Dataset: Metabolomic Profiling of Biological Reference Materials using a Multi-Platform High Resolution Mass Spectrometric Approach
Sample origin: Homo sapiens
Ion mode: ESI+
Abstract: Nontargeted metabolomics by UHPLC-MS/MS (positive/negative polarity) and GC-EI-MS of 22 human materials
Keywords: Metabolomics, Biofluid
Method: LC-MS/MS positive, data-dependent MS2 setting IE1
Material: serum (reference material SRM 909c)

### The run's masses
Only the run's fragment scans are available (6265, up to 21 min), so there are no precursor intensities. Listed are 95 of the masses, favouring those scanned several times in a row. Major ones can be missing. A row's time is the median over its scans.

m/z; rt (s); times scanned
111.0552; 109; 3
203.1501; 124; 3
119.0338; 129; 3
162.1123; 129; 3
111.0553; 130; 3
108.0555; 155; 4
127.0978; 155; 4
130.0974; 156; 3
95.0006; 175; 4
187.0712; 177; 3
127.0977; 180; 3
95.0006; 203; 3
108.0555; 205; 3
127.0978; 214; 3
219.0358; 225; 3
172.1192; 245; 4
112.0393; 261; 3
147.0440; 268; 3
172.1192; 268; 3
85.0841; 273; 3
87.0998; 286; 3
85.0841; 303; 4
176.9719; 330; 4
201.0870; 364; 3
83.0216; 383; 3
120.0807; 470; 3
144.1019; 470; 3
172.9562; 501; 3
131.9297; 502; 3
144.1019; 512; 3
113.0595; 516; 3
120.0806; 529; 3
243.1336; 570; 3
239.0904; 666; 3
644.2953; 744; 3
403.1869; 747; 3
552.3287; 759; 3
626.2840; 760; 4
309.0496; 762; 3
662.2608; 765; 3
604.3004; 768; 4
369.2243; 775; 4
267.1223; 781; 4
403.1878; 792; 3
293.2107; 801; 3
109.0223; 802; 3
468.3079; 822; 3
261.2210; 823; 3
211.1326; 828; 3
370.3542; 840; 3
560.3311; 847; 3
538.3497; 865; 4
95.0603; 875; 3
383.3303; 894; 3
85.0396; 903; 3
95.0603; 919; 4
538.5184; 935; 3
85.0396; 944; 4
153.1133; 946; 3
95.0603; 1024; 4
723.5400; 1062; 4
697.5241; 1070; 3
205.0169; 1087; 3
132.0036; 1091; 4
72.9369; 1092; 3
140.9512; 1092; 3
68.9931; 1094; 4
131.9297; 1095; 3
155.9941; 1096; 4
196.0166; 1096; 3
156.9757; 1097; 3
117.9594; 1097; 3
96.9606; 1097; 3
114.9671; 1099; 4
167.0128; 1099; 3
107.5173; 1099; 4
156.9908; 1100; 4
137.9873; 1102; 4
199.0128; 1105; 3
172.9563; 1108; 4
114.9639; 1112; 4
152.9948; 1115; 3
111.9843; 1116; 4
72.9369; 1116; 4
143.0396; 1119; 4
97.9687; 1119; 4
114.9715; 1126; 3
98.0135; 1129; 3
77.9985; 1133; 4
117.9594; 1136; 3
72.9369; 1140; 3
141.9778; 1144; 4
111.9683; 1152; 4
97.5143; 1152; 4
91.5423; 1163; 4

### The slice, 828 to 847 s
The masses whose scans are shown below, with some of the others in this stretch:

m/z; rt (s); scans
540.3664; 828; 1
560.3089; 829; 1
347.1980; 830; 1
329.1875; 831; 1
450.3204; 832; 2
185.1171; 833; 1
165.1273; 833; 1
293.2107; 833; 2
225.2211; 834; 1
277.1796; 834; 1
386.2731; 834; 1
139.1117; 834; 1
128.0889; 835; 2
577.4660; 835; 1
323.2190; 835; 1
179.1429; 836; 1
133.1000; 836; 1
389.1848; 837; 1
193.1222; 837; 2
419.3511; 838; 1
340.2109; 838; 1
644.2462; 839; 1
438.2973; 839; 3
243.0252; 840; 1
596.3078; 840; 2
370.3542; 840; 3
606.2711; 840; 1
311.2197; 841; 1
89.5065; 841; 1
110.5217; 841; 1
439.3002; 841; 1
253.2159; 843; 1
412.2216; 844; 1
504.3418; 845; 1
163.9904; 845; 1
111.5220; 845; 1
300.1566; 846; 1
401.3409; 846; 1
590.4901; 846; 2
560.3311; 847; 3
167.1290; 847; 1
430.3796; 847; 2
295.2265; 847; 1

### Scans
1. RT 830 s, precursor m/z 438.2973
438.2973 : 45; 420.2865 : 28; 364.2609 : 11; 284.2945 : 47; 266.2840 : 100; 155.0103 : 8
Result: Lipid LPE O-16:1 (C21H44NO6P, [M+H]+), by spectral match. Compound class: ether lysophosphatidylethanolamine.
Peak assignments: 155.0103 = C3H8O5P+; 266.2840 = C18H36N+; 284.2945 = C18H38NO+; 364.2609 = C18H39NO4P+ (C3H6O2 lost); 420.2865 = C21H43NO5P+ (H2O lost); 438.2973 = C21H45NO6P+ precursor

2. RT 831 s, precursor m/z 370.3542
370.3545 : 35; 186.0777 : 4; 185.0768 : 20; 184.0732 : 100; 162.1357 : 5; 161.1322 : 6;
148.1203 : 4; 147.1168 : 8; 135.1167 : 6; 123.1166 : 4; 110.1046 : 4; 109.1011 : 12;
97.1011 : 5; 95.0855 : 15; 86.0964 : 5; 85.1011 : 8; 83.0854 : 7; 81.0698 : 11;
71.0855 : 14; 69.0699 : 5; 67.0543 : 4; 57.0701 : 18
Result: Fragments with one fitting formula: 161.1322 C12H17+, 147.1168 C11H15+, 135.1167 C10H15+, 109.1011 C8H13+, 95.0855 C7H11+, 86.0964 C5H12N+, 85.1011 C6H13+, 83.0854 C6H11+, 81.0698 C6H9+, 71.0855 C5H11+, 57.0701 C4H9+.

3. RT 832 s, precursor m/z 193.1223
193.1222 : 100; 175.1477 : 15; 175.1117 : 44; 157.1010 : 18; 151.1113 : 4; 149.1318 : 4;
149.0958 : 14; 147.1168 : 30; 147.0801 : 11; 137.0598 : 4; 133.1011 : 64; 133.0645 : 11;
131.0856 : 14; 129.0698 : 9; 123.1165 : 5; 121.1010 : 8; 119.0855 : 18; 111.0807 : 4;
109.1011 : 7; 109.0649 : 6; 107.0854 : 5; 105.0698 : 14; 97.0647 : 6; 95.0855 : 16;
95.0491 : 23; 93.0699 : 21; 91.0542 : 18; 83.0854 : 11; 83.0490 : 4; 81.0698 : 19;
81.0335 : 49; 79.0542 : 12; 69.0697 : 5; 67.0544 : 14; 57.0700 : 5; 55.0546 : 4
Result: Ion formula C12H17O2+; adduct and structure open.
Peak assignments: 55.0546 = C4H7+; 57.0700 = C4H9+; 67.0544 = C5H7+; 69.0697 = C5H9+; 79.0542 = C6H7+; 81.0335 = C5H5O+; 81.0698 = C6H9+; 83.0490 = C5H7O+; 83.0854 = C6H11+; 91.0542 = C7H7+; 93.0699 = C7H9+; 95.0491 = C6H7O+ (C6H10O lost); 95.0855 = C7H11+ (C5H6O2 lost); 97.0647 = C6H9O+ (C6H8O lost); 105.0698 = C8H9+ (C4H8O2 lost); 107.0854 = C8H11+ (C4H6O2 lost); 109.0649 = C7H9O+ (C5H8O lost); 109.1011 = C8H13+ (C4H4O2 lost); 111.0807 = C7H11O+ (C5H6O lost); 119.0855 = C9H11+ (C3H6O2 lost); 121.1010 = C9H13+ (C3H4O2 lost); 123.1165 = C9H15+ (C3H2O2 lost); 129.0698 = C10H9+; 131.0856 = C10H11+ (C2H6O2 lost); 133.0645 = C9H9O+ (C3H8O lost); 133.1011 = C10H13+ (C2H4O2 lost); 137.0598 = C8H9O2+ (C4H8 lost); 147.0801 = C10H11O+ (C2H6O lost); 147.1168 = C11H15+ (CH2O2 lost); 149.0958 = C10H13O+ (C2H4O lost); 149.1318 = C11H17+ (CO2 lost); 151.1113 = C10H15O+ (C2H2O lost); 157.1010 = C12H13+ (2 H2O lost); 175.1117 = C12H15O+ (H2O lost); 193.1222 = C12H17O2+ precursor

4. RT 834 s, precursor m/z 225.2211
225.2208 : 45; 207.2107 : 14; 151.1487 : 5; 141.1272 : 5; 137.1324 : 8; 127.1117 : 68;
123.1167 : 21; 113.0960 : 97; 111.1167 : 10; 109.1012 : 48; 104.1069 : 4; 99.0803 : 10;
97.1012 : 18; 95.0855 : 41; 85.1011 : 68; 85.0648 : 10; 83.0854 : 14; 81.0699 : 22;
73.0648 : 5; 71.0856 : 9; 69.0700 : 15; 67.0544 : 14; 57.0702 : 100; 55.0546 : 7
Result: Ion formula C15H29O+; adduct and structure open.
Peak assignments: 55.0546 = C4H7+; 57.0702 = C4H9+; 67.0544 = C5H7+; 69.0700 = C5H9+; 71.0856 = C5H11+; 73.0648 = C4H9O+; 81.0699 = C6H9+; 83.0854 = C6H11+; 85.0648 = C5H9O+; 85.1011 = C6H13+; 95.0855 = C7H11+; 97.1012 = C7H13+; 99.0803 = C6H11O+; 109.1012 = C8H13+; 111.1167 = C8H15+; 113.0960 = C7H13O+; 123.1167 = C9H15+; 127.1117 = C8H15O+ (C7H14 lost); 137.1324 = C10H17+ (C5H12O lost); 141.1272 = C9H17O+ (C6H12 lost); 151.1487 = C11H19+ (C4H10O lost); 207.2107 = C15H27+ (H2O lost); 225.2208 = C15H29O+ precursor

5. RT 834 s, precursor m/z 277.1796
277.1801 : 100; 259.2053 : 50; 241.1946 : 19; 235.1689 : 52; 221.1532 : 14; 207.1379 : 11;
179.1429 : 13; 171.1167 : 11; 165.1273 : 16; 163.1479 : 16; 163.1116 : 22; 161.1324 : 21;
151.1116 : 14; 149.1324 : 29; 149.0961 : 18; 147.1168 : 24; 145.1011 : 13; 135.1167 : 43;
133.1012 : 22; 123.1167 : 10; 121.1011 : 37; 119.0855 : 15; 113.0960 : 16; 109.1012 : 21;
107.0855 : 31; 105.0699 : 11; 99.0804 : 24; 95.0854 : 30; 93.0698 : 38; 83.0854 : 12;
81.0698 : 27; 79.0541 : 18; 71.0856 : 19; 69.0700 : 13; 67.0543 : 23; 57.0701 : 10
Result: Ion formula C17H25O3+; adduct and structure open.
Peak assignments: 57.0701 = C4H9+; 67.0543 = C5H7+; 69.0700 = C5H9+; 71.0856 = C5H11+; 79.0541 = C6H7+; 81.0698 = C6H9+; 83.0854 = C6H11+; 93.0698 = C7H9+; 95.0854 = C7H11+; 99.0804 = C6H11O+; 105.0699 = C8H9+; 107.0855 = C8H11+; 109.1012 = C8H13+; 113.0960 = C7H13O+; 119.0855 = C9H11+; 121.1011 = C9H13+; 123.1167 = C9H15+; 133.1012 = C10H13+; 135.1167 = C10H15+; 145.1011 = C11H13+; 147.1168 = C11H15+; 149.0961 = C10H13O+; 149.1324 = C11H17+; 151.1116 = C10H15O+; 161.1324 = C12H17+; 163.1116 = C11H15O+; 163.1479 = C12H19+; 165.1273 = C11H17O+; 171.1167 = C13H15+; 179.1429 = C12H19O+ (C5H6O2 lost); 207.1379 = C13H19O2+ (C4H6O lost); 221.1532 = C14H21O2+ (C3H4O lost); 235.1689 = C15H23O2+ (C2H2O lost); 277.1801 = C17H25O3+ precursor

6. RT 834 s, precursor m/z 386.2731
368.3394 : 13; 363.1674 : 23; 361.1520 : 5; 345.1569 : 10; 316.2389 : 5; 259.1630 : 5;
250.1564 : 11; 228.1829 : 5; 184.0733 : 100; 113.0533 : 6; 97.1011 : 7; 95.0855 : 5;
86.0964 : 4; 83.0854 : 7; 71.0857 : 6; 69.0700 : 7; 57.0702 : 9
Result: Fragments with one fitting formula: 97.1011 C7H13+, 95.0855 C7H11+, 83.0854 C6H11+, 71.0857 C5H11+, 69.0700 C5H9+, 57.0702 C4H9+.

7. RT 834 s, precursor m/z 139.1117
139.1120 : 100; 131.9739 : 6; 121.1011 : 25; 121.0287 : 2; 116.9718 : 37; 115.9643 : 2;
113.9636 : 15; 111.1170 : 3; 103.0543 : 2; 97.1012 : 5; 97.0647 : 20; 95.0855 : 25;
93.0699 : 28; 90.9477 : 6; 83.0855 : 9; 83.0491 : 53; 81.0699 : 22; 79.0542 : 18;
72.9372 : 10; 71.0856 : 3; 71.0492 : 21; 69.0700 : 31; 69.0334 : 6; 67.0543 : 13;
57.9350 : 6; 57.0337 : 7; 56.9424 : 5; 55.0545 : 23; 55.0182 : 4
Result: Ion formula C9H15O+; adduct and structure open.
Peak assignments: 55.0182 = C3H3O+ (C6H12 lost); 55.0545 = C4H7+ (C5H8O lost); 57.0337 = C3H5O+ (C6H10 lost); 67.0543 = C5H7+ (C4H8O lost); 69.0334 = C4H5O+ (C5H10 lost); 69.0700 = C5H9+ (C4H6O lost); 71.0492 = C4H7O+ (C5H8 lost); 71.0856 = C5H11+ (C4H4O lost); 79.0542 = C6H7+ (C3H8O lost); 81.0699 = C6H9+ (C3H6O lost); 83.0491 = C5H7O+ (C4H8 lost); 83.0855 = C6H11+ (C3H4O lost); 93.0699 = C7H9+ (C2H6O lost); 95.0855 = C7H11+ (C2H4O lost); 97.0647 = C6H9O+ (C3H6 lost); 97.1012 = C7H13+ (C2H2O lost); 111.1170 = C8H15+ (CO lost); 121.1011 = C9H13+ (H2O lost); 139.1120 = C9H15O+ precursor

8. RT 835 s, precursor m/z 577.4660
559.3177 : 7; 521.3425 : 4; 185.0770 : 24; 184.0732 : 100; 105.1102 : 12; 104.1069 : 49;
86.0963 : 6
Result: Fragments with one fitting formula: 104.1069 C5H14NO+, 86.0963 C5H12N+. Possible markers: 104.1069 (choline).

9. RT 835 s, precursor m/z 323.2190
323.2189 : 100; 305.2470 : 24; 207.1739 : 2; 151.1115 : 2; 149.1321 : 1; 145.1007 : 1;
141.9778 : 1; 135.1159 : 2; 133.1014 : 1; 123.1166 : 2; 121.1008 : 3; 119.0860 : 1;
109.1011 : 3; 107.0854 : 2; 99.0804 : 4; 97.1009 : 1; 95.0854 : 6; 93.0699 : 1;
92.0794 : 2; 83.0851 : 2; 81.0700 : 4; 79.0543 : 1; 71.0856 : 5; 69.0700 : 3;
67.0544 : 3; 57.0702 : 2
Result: Fragments with one fitting formula: 123.1166 C9H15+, 121.1008 C9H13+, 119.0860 C9H11+, 109.1011 C8H13+, 107.0854 C8H11+, 99.0804 C6H11O+, 97.1009 C7H13+, 95.0854 C7H11+, 93.0699 C7H9+, 83.0851 C6H11+, 81.0700 C6H9+, 79.0543 C6H7+, 71.0856 C5H11+, 69.0700 C5H9+, 67.0544 C5H7+, 57.0702 C4H9+.

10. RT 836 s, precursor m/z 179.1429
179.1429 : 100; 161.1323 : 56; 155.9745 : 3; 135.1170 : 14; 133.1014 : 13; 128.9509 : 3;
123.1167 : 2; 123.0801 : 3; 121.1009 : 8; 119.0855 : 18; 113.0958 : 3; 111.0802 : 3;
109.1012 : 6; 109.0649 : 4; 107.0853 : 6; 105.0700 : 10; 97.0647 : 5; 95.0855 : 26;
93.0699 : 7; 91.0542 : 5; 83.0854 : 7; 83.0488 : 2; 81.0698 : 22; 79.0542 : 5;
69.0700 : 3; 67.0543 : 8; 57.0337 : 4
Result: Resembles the [M+H-H2O]+ spectrum of FA 14:1 (m/z 209.1900); the precursor differs by -C2H6. Ion formula C12H19O+. The link is tentative.
Peak assignments: 67.0543 = C5H7+; 79.0542 = C6H7+; 81.0698 = C6H9+ (C6H10O lost); 83.0488 = C5H7O+ (C7H12 lost); 83.0854 = C6H11+ (C6H8O lost); 91.0542 = C7H7+ (C5H12O lost); 93.0699 = C7H9+ (C5H10O lost); 95.0855 = C7H11+ (C5H8O lost); 97.0647 = C6H9O+ (C6H10 lost); 105.0700 = C8H9+ (C4H10O lost); 107.0853 = C8H11+ (C4H8O lost); 109.0649 = C7H9O+ (C5H10 lost); 109.1012 = C8H13+ (C4H6O lost); 111.0802 = C7H11O+ (C5H8 lost); 113.0958 = C7H13O+ (C5H6 lost); 119.0855 = C9H11+ (C3H8O lost); 121.1009 = C9H13+ (C3H6O lost); 123.0801 = C8H11O+ (C4H8 lost); 123.1167 = C9H15+ (C3H4O lost); 133.1014 = C10H13+ (C2H6O lost); 135.1170 = C10H15+ (C2H4O lost); 161.1323 = C12H17+ (H2O lost); 179.1429 = C12H19O+ precursor

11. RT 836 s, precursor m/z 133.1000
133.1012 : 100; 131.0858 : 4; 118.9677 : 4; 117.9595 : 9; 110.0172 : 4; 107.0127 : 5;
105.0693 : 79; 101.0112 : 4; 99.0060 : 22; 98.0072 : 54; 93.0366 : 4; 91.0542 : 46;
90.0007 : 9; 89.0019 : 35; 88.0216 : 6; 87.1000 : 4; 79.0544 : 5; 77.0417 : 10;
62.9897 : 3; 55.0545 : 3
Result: Losses from the precursor: C2H4 to 105.0693, C3H6 to 91.0542. Fragments with one fitting formula: 131.0858 C10H11+, 105.0693 C8H9+, 91.0542 C7H7+, 79.0544 C6H7+. Possible markers: 91.0542 (benzyl or tropylium).

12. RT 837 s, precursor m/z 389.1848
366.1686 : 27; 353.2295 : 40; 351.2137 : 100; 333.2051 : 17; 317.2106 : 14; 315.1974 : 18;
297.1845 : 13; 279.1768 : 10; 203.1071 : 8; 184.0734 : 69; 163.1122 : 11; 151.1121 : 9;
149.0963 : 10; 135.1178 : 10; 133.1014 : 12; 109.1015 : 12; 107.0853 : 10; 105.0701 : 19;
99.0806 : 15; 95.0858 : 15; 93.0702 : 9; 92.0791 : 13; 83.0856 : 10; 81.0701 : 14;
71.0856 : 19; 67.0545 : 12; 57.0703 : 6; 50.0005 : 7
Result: Fragments with one fitting formula: 163.1122 C11H15O+, 151.1121 C10H15O+, 149.0963 C10H13O+, 133.1014 C10H13+, 109.1015 C8H13+, 107.0853 C8H11+, 105.0701 C8H9+, 99.0806 C6H11O+, 95.0858 C7H11+, 93.0702 C7H9+, 83.0856 C6H11+, 81.0701 C6H9+, 71.0856 C5H11+, 67.0545 C5H7+, 57.0703 C4H9+.

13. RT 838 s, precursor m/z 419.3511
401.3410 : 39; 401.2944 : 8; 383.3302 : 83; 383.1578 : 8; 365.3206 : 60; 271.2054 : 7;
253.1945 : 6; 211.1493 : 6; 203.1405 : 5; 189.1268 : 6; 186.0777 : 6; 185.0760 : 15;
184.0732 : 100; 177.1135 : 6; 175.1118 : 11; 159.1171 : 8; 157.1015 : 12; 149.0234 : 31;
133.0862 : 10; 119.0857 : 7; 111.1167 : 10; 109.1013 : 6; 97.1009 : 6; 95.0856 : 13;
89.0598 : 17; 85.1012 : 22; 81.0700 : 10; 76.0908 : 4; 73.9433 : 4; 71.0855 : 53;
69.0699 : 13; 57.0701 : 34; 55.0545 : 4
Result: Losses from the precursor: H2O to 401.3410, 2 H2O to 383.3302, 3 H2O to 365.3206. Fragments with one fitting formula: 159.1171 C12H15+, 157.1015 C12H13+, 133.0862 C6H13O3+, 119.0857 C9H11+, 111.1167 C8H15+, 109.1013 C8H13+, 97.1009 C7H13+, 95.0856 C7H11+, 89.0598 C4H9O2+, 85.1012 C6H13+, 81.0700 C6H9+, 71.0855 C5H11+, 69.0699 C5H9+, 57.0701 C4H9+. Possible markers: 89.0598 (polyethylene glycol unit).

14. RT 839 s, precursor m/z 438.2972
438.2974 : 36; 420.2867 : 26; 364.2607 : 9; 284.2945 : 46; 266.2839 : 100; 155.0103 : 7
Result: [M+H]+ of LPE O-16:1, C21H44NO6P; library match, given at the level the spectrum supports. Class: ether lysophosphatidylethanolamine.
Peak assignments: 155.0103 = C3H8O5P+; 266.2839 = C18H36N+; 284.2945 = C18H38NO+; 364.2607 = C18H39NO4P+ (C3H6O2 lost); 420.2867 = C21H43NO5P+ (H2O lost); 438.2974 = C21H45NO6P+ precursor

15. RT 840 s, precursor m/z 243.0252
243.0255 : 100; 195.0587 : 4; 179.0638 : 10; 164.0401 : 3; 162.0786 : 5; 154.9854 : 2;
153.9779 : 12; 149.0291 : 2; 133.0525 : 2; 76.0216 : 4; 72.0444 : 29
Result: Best ion formula, uncertain: C9H11N2O2S2+.
Peak assignments: 72.0444 = C3H6NO+; 76.0216 = C2H6NS+; 153.9779 = C6H4NS2+ (C3H7NO2 lost); 162.0786 = C9H10N2O+•; 164.0401 = C8H8N2S+•; 179.0638 = C9H11N2S+ (O2S lost); 195.0587 = C9H11N2OS+ (OS lost); 243.0255 = C9H11N2O2S2+ precursor

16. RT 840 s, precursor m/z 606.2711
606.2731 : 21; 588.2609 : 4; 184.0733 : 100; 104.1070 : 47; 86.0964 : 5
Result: Fragments with one fitting formula: 104.1070 C5H14NO+, 86.0964 C5H12N+. Possible markers: 104.1070 (choline). Candidate ion formulas, none certain: C34H40NO9+, score 0.28; C25H45NNaO14+, score 0.19.

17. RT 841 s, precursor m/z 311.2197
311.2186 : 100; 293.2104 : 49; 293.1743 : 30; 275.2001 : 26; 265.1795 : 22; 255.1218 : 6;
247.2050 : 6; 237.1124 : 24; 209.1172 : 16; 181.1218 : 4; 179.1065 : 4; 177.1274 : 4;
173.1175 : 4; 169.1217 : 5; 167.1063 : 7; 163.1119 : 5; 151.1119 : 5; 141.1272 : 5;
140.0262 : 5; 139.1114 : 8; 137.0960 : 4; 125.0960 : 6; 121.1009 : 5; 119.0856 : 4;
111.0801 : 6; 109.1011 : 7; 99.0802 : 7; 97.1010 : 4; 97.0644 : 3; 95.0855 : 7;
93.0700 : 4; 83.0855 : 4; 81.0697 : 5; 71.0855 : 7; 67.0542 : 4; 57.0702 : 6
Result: Losses from the precursor: H2O to 293.2104, CH2O2 + H2O to 247.2050. Fragments with one fitting formula: 173.1175 C9H17O3+, 141.1272 C9H17O+, 139.1114 C9H15O+, 137.0960 C9H13O+, 125.0960 C8H13O+, 121.1009 C9H13+, 111.0801 C7H11O+, 109.1011 C8H13+, 99.0802 C6H11O+, 97.1010 C7H13+, 97.0644 C6H9O+, 95.0855 C7H11+, 93.0700 C7H9+, 83.0855 C6H11+, 81.0697 C6H9+, 71.0855 C5H11+, 67.0542 C5H7+, 57.0702 C4H9+.

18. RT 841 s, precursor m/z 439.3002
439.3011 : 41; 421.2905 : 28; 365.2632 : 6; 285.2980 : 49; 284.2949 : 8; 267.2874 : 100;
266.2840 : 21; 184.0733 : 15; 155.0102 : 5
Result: Ion formula C21H45NO6P+; adduct and structure open. The selected precursor is its M+1 isotope peak.

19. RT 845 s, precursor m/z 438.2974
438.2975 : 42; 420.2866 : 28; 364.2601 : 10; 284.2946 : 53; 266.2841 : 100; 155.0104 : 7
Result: LPE O-16:1, C21H44NO6P, [M+H]+ (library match). Belongs to ether lysophosphatidylethanolamine.
Peak assignments: 155.0104 = C3H8O5P+; 266.2841 = C18H36N+; 284.2946 = C18H38NO+; 364.2601 = C18H39NO4P+ (C3H6O2 lost); 420.2866 = C21H43NO5P+ (H2O lost); 438.2975 = C21H45NO6P+ precursor

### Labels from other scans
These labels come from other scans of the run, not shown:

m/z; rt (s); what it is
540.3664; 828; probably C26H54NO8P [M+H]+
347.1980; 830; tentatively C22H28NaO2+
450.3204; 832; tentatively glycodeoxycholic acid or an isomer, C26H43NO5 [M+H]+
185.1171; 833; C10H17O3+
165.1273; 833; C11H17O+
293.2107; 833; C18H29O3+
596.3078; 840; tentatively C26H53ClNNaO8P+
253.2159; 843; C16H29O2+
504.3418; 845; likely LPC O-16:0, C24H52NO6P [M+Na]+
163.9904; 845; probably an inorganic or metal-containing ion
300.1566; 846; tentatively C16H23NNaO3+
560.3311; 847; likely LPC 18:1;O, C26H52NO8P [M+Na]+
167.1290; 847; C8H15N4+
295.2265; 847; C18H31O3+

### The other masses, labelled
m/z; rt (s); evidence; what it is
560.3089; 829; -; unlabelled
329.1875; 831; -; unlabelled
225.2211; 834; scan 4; C15H29O+
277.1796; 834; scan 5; C17H25O3+
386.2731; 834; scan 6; unlabelled
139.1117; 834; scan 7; C9H15O+
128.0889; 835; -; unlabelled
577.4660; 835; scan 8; unlabelled
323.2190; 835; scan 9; unlabelled
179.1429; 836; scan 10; C12H19O+
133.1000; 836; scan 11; unlabelled
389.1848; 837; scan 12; unlabelled
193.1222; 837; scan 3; C12H17O2+
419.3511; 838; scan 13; unlabelled
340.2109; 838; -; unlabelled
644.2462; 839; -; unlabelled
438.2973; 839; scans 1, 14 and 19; putatively LPE O-16:1, C21H44NO6P [M+H]+
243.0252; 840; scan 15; tentatively C9H11N2O2S2+
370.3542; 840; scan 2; unlabelled
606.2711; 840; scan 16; unlabelled
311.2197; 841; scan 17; unlabelled
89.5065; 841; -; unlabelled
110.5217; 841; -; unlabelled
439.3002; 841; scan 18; perhaps an isotope peak of C21H45NO6P+
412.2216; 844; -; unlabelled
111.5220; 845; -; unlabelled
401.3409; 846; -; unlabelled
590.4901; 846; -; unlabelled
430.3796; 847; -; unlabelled